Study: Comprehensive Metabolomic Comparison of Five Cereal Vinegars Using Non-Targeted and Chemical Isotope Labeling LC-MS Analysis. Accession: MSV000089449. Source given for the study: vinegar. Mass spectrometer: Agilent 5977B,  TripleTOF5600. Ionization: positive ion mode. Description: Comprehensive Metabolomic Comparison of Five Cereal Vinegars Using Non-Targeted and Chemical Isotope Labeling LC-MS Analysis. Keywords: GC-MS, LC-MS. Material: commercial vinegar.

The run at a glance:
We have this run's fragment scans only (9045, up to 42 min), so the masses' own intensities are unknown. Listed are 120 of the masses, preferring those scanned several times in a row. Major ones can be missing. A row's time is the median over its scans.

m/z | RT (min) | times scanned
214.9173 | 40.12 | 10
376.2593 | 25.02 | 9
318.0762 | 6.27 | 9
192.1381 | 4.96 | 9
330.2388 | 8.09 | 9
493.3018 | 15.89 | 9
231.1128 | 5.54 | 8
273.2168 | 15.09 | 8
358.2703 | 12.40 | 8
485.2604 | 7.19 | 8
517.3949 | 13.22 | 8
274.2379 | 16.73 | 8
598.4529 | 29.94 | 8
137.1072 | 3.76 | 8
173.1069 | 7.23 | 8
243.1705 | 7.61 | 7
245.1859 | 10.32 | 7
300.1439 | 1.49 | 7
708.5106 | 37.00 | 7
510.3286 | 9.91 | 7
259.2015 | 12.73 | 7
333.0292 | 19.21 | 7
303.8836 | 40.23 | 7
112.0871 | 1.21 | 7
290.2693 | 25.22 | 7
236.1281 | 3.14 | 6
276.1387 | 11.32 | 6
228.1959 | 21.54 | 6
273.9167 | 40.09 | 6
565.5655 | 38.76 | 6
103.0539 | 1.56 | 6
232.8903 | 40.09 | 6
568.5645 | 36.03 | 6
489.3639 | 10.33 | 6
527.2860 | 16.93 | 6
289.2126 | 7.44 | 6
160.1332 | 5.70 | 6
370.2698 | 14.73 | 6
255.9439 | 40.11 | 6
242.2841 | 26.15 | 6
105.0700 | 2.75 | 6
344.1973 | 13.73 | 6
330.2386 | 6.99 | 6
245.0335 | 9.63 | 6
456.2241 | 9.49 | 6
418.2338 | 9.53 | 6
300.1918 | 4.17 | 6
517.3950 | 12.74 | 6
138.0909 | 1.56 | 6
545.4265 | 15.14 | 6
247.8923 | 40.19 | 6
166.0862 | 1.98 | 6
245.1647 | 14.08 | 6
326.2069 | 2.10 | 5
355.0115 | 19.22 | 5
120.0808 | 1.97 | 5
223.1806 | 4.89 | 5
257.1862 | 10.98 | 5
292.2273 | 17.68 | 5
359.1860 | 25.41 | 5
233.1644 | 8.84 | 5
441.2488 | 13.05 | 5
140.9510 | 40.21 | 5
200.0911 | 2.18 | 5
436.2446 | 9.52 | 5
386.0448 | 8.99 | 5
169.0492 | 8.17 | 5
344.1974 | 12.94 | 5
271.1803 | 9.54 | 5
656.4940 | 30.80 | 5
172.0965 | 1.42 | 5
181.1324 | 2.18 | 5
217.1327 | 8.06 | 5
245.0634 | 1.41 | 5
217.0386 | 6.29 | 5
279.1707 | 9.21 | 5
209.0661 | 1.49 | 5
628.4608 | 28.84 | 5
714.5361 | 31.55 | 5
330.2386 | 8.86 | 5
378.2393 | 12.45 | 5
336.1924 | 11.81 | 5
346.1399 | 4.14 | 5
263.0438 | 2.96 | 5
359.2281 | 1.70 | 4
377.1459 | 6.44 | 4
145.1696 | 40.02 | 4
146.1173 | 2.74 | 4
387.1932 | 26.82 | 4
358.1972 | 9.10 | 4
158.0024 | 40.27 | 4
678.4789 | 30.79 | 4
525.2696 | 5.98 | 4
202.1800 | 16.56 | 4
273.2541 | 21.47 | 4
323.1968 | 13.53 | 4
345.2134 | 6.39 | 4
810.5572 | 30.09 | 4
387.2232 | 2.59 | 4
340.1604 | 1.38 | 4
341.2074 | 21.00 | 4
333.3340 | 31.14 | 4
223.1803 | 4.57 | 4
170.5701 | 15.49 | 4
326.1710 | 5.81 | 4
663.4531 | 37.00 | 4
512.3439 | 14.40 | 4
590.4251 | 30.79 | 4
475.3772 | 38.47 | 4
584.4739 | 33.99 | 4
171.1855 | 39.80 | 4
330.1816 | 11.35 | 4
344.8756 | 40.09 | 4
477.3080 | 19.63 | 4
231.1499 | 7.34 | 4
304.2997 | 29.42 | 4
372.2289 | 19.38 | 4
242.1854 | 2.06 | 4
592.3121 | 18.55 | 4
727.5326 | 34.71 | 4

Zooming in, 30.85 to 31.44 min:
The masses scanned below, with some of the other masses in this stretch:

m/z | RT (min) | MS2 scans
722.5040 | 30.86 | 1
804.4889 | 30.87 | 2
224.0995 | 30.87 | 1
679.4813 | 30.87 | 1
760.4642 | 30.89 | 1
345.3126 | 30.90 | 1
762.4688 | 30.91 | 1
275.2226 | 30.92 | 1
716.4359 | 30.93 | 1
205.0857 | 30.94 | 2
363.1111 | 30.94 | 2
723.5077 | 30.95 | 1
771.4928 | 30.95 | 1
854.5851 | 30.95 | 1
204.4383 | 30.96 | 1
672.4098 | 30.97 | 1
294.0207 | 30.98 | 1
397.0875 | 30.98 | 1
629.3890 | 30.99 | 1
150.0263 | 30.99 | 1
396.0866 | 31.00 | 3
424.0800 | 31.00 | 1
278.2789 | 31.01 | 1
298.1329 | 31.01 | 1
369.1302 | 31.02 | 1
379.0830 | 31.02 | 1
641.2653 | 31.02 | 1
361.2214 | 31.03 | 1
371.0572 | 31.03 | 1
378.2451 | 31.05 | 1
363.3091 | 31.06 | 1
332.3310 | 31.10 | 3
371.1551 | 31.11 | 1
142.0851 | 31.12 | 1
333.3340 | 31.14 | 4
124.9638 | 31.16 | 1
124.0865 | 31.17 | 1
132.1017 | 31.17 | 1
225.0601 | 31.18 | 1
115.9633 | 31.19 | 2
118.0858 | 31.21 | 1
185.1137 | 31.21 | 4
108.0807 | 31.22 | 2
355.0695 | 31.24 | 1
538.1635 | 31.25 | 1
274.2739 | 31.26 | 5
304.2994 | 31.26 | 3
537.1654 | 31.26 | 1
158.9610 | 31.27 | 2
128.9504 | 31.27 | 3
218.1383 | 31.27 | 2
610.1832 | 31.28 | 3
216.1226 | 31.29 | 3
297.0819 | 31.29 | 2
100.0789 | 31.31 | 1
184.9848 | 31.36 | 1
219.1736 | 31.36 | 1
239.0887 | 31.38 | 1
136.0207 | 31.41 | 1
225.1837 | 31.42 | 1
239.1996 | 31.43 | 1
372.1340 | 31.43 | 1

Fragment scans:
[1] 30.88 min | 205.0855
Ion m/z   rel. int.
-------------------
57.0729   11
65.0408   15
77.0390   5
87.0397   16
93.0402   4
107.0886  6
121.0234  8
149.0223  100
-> Ion formula C12H13O3+; adduct and structure open. A better scan would help confirm this.

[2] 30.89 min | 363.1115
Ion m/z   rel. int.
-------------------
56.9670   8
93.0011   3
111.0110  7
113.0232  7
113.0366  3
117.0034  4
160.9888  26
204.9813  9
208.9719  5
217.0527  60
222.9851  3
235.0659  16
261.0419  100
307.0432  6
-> Reads as metal adduct ion. (p = 0.54)

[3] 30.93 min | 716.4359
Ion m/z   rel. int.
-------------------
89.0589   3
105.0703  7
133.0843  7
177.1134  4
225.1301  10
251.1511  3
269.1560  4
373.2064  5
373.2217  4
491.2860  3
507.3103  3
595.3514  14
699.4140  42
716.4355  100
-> Neutral losses: NH3 to 699.4140. Fragments with one fitting formula: 105.0703 C8H9+, 89.0589 C4H9O2+.

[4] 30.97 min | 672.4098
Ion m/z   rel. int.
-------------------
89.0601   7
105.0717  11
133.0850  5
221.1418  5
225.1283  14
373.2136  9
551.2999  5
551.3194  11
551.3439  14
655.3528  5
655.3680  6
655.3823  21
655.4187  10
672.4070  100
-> Neutral losses: NH3 to 655.3823. Fragments with one fitting formula: 89.0601 C4H9O2+. Often a marker: 89.0601 (polyethylene glycol unit); isomers are possible.

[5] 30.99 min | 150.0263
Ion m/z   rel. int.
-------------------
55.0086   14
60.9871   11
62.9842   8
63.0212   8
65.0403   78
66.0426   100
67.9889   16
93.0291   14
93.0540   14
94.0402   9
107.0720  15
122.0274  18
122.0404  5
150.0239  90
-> Unassigned.

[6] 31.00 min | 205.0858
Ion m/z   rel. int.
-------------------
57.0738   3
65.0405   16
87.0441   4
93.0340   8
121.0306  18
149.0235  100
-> [M+H-H2O]+ of C12H14O4, probably Monobutyl phthalate, CCCCOC(=O)c1ccccc1C(=O)O. (p = 0.81). Class: Benzene and substituted derivatives.
Chance of each structure for C12H14O4 [M+H-H2O]+: Monobutyl phthalate, CCCCOC(=O)c1ccccc1C(=O)O: 81%; something else: 19%
Fragment ions: 149.0235 C8H5O3+ loss of C4H8; 93.0340 C6H5O+

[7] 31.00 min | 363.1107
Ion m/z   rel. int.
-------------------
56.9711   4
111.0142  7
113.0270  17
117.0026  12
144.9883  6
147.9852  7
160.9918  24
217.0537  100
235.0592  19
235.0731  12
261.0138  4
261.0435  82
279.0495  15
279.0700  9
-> Reads as metal adduct ion. (p = 0.54)

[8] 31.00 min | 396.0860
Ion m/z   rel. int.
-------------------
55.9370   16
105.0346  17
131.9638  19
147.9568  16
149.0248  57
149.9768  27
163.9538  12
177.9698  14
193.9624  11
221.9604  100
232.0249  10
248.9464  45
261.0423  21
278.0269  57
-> Reads as inorganic or metal-containing ion. A better scan would help confirm this. (p = 0.78)

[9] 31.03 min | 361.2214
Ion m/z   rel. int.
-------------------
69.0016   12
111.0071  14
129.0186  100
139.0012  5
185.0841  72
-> Level 2: Tributyl citrate | C18H32O7 | [M+H]+ | CCCCOC(=O)CC(O)(CC(=O)OCCCC)C(=O)OCCCC.
Fragment ions: 129.0186 C5H5O4+; 111.0071 C5H3O3+

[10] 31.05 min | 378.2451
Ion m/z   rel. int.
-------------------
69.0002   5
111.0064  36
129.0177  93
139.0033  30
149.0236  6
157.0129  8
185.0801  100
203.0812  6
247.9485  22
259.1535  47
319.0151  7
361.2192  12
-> Appears at about the same time as scan 9, and the two masses fit one molecule, C18H32O7, as [M+H]+ there and [M+NH4]+ here. [M+NH4]+ of C18H32O7; best candidate, uncertain: Tributyl citrate, CCCCOC(=O)CC(O)(CC(=O)OCCCC)C(=O)OCCCC. (p = 0.70). Class: Carboxylic acids and derivatives.
Chance of each structure for C18H32O7 [M+NH4]+: Tributyl citrate, CCCCOC(=O)CC(O)(CC(=O)OCCCC)C(=O)OCCCC: 70%; dibutyl 2-(1-butylperoxyethenyl)-2-hydroxybutanedioate, C=C(OOCCCC)C(O)(CC(=O)OCCCC)C(=O)OCCCC: 8%; tris(2-methylpropyl) 2-hydroxypropane-1,2,3-tricarboxylate, CC(C)COC(=O)CC(O)(CC(=O)OCC(C)C)C(=O)OCC(C)C: 7%; CCCCOC(=O)CC(O)(CC(=O)OCC(C)C)C(=O)OCCCC: 4%; tributyl 1-hydroxypropane-1,2,3-tricarboxylate, CCCCOC(=O)CC(C(=O)OCCCC)C(O)C(=O)OCCCC: 3%; something else: 8%
Fragment ions: 259.1535 C13H23O5+; 185.0801 C9H13O4+; 157.0129 C6H5O5+; 149.0236 C8H5O3+; 129.0177 C5H5O4+

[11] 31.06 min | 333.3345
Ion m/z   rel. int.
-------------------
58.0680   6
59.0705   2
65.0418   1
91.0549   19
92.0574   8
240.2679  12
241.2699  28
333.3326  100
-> Ion formula C23H42N+; adduct and structure open. The selected precursor is its M+1 isotope peak.

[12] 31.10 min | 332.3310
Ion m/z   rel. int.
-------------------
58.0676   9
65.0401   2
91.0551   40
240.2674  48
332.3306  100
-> Likely Benzyl-dimethyl-tetradecylammonium, CCCCCCCCCCCCCC[N+](C)(C)Cc1ccccc1 or a close isomer (C23H42N, [M]+). (p = 0.80).
Fragment ions: 332.3306 precursor; 240.2674 C16H34N+ loss of C7H8; 91.0551 C7H7+

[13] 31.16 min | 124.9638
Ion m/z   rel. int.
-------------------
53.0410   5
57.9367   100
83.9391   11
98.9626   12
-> Reads as inorganic or metal-containing ion. (p = 0.80)

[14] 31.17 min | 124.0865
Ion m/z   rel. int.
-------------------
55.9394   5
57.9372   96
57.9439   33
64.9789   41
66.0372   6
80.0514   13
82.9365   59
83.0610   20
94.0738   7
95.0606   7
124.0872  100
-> Fragments with one fitting formula: 95.0606 C5H7N2+, 83.0610 C4H7N2+.

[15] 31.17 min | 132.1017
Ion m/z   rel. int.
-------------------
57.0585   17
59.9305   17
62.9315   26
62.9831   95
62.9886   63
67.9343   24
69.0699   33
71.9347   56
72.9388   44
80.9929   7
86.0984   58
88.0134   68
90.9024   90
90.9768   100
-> Ion C6H14NO2+, likely [M+H]+ of C6H13NO2; structure open. Some main peaks are unassigned, so the spectrum may be mixed.

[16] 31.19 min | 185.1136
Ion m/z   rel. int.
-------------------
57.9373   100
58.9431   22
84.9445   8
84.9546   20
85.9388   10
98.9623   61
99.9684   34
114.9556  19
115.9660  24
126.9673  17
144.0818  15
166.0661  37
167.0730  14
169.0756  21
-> Reads as inorganic or metal-containing ion. (p = 0.80)

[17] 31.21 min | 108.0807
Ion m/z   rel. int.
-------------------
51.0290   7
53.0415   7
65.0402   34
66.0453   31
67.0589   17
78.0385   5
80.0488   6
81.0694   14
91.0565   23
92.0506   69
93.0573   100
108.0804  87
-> Ion C7H10N+, likely [M+H]+ of C7H9N; structure open. (p = 0.90). Class: Pyridines and derivatives.
Fragment ions: 108.0804 precursor; 93.0573 C6H7N+•; 92.0506 C6H6N+ loss of CH4; 81.0694 C6H9+ loss of HCN; 80.0488 C5H6N+ loss of C2H4

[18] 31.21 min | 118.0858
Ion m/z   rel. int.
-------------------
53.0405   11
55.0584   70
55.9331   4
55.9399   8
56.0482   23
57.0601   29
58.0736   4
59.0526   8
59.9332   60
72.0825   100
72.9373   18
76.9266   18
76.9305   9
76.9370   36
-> Ion formula C5H12NO2+; adduct and structure open. Some main peaks are unassigned, so the spectrum may be mixed.

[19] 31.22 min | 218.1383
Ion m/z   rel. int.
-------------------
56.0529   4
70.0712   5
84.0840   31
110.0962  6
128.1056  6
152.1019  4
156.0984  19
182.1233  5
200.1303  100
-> Tentative composition C10H20NO4+. The call may need more than this one scan.

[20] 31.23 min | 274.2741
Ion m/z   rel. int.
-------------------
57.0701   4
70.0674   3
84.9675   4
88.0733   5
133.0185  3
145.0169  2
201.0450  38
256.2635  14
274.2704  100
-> Neutral losses: H2O to 256.2635. Fragments with one fitting formula: 57.0701 C4H9+.

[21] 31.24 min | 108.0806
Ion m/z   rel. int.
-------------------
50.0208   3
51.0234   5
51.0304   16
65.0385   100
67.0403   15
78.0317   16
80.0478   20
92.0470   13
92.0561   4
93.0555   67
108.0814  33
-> Ion formula C7H10N+; adduct and structure open. A better scan would help confirm this.

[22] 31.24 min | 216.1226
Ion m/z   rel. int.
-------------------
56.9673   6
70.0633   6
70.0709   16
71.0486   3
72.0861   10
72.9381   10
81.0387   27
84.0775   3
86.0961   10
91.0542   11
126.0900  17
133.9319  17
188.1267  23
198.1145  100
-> Fragments with one fitting formula: 86.0961 C5H12N+.

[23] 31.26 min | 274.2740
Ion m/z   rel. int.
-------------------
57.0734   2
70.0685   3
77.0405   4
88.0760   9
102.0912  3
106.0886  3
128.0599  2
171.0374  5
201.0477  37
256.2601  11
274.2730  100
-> Tentative composition C16H36NO2+. The call may need more than this one scan.

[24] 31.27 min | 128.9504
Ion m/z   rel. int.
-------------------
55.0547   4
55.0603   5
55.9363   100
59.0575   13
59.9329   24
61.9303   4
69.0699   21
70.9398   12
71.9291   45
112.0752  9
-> Reads as inorganic or metal-containing ion. (p = 0.80)

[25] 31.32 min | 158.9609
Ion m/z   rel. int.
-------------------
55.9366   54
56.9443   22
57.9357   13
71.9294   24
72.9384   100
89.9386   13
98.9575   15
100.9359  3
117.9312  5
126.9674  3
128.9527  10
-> Reads as inorganic or metal-containing ion. (p = 0.80)

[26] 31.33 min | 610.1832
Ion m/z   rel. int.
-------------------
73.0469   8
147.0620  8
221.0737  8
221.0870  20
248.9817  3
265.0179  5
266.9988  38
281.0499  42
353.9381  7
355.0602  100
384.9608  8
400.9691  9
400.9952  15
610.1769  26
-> Reads as siloxane background ion. A better scan would help confirm this. (p = 0.93)

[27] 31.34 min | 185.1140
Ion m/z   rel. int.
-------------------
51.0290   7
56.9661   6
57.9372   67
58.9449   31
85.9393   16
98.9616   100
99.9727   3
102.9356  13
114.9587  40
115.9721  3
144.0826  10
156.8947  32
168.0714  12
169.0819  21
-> Reads as inorganic or metal-containing ion. (p = 0.80)

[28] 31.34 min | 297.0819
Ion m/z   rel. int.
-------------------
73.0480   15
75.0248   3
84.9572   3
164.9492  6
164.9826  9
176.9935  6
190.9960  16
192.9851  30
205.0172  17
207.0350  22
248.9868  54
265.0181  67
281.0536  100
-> Reads as siloxane background ion. (p = 0.95)

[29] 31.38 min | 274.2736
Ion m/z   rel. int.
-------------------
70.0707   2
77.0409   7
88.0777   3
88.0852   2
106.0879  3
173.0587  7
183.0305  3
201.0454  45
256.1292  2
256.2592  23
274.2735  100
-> Tentative composition C16H36NO2+. The call may need more than this one scan.

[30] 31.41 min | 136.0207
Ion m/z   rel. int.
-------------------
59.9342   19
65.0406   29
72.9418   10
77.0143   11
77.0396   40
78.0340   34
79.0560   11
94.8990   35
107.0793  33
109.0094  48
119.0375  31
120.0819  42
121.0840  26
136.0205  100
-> Ion C7H6NS+, likely [M+H]+ of C7H5NS; structure open.

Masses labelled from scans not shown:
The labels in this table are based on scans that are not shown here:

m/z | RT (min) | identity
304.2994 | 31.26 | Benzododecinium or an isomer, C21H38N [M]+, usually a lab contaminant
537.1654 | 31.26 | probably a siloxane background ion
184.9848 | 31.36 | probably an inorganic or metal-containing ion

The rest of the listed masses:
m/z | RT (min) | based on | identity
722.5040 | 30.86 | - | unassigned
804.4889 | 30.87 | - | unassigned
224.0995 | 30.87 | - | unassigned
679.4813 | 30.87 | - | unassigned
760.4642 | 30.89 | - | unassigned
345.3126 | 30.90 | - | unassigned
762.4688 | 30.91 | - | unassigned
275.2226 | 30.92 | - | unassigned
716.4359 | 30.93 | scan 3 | unassigned
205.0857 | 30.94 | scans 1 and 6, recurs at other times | likely Monobutyl phthalate, C12H14O4 [M+H-H2O]+, usually a lab contaminant (perhaps background, or a peak's tail)
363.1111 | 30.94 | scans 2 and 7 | probably a metal adduct ion
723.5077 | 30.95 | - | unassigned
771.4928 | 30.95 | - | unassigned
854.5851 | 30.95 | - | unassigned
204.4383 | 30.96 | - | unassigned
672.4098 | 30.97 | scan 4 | unassigned
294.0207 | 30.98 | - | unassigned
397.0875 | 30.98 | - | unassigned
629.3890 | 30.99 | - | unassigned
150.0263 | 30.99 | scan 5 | unassigned
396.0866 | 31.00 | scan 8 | probably an inorganic or metal-containing ion
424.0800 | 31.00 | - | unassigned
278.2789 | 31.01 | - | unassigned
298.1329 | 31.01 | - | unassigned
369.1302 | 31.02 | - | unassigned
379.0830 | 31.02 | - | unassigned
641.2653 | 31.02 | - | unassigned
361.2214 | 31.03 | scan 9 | putatively Tributyl citrate, C18H32O7 [M+H]+, usually a lab contaminant
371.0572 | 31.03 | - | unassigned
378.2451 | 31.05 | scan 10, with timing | probably [M+NH4]+ of the molecule that gives 361.2214 (putatively Tributyl citrate), usually a lab contaminant
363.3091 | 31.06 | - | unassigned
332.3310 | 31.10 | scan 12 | likely Benzyl-dimethyl-tetradecylammonium or an isomer, C23H42N [M]+, usually a lab contaminant
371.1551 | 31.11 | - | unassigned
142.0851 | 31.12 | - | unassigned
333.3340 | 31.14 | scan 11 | perhaps an isotope peak of C23H42N+
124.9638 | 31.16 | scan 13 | probably an inorganic or metal-containing ion
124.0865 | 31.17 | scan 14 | unassigned
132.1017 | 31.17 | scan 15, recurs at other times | probably C6H13NO2 [M+H]+ (the spectrum may be mixed) (perhaps background, or a peak's tail)
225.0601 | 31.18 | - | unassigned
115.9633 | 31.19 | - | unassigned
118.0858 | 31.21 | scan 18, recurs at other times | probably C5H12NO2+ (the spectrum may be mixed) (perhaps background, or a peak's tail)
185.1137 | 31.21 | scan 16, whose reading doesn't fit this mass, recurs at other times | unassigned (perhaps background, or a peak's tail)
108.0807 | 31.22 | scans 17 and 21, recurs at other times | probably C7H9N [M+H]+ (perhaps background, or a peak's tail)
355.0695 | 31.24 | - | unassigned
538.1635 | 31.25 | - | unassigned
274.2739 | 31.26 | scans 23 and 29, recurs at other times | tentatively C16H36NO2+ (perhaps background, or a peak's tail)
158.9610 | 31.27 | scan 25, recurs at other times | probably an inorganic or metal-containing ion (perhaps background, or a peak's tail)
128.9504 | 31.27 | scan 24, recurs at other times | probably an inorganic or metal-containing ion (perhaps background, or a peak's tail)
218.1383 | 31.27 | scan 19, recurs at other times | tentatively C10H20NO4+ (perhaps background, or a peak's tail)
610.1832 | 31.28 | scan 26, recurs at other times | probably a siloxane background ion (perhaps background, or a peak's tail)
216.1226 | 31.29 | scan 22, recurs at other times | unassigned (perhaps background, or a peak's tail)
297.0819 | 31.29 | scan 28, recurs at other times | probably a siloxane background ion (perhaps background, or a peak's tail)
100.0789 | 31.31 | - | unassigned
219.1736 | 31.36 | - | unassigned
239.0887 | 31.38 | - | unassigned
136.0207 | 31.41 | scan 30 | probably C7H5NS [M+H]+
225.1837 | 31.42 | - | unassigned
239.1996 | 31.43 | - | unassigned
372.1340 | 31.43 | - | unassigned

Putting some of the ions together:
- At 31.03 min, 2 masses probably come from one molecule, putatively Tributyl citrate (C18H32O7), usually a lab contaminant: 361.2214 [M+H]+ and 378.2451 [M+NH4]+.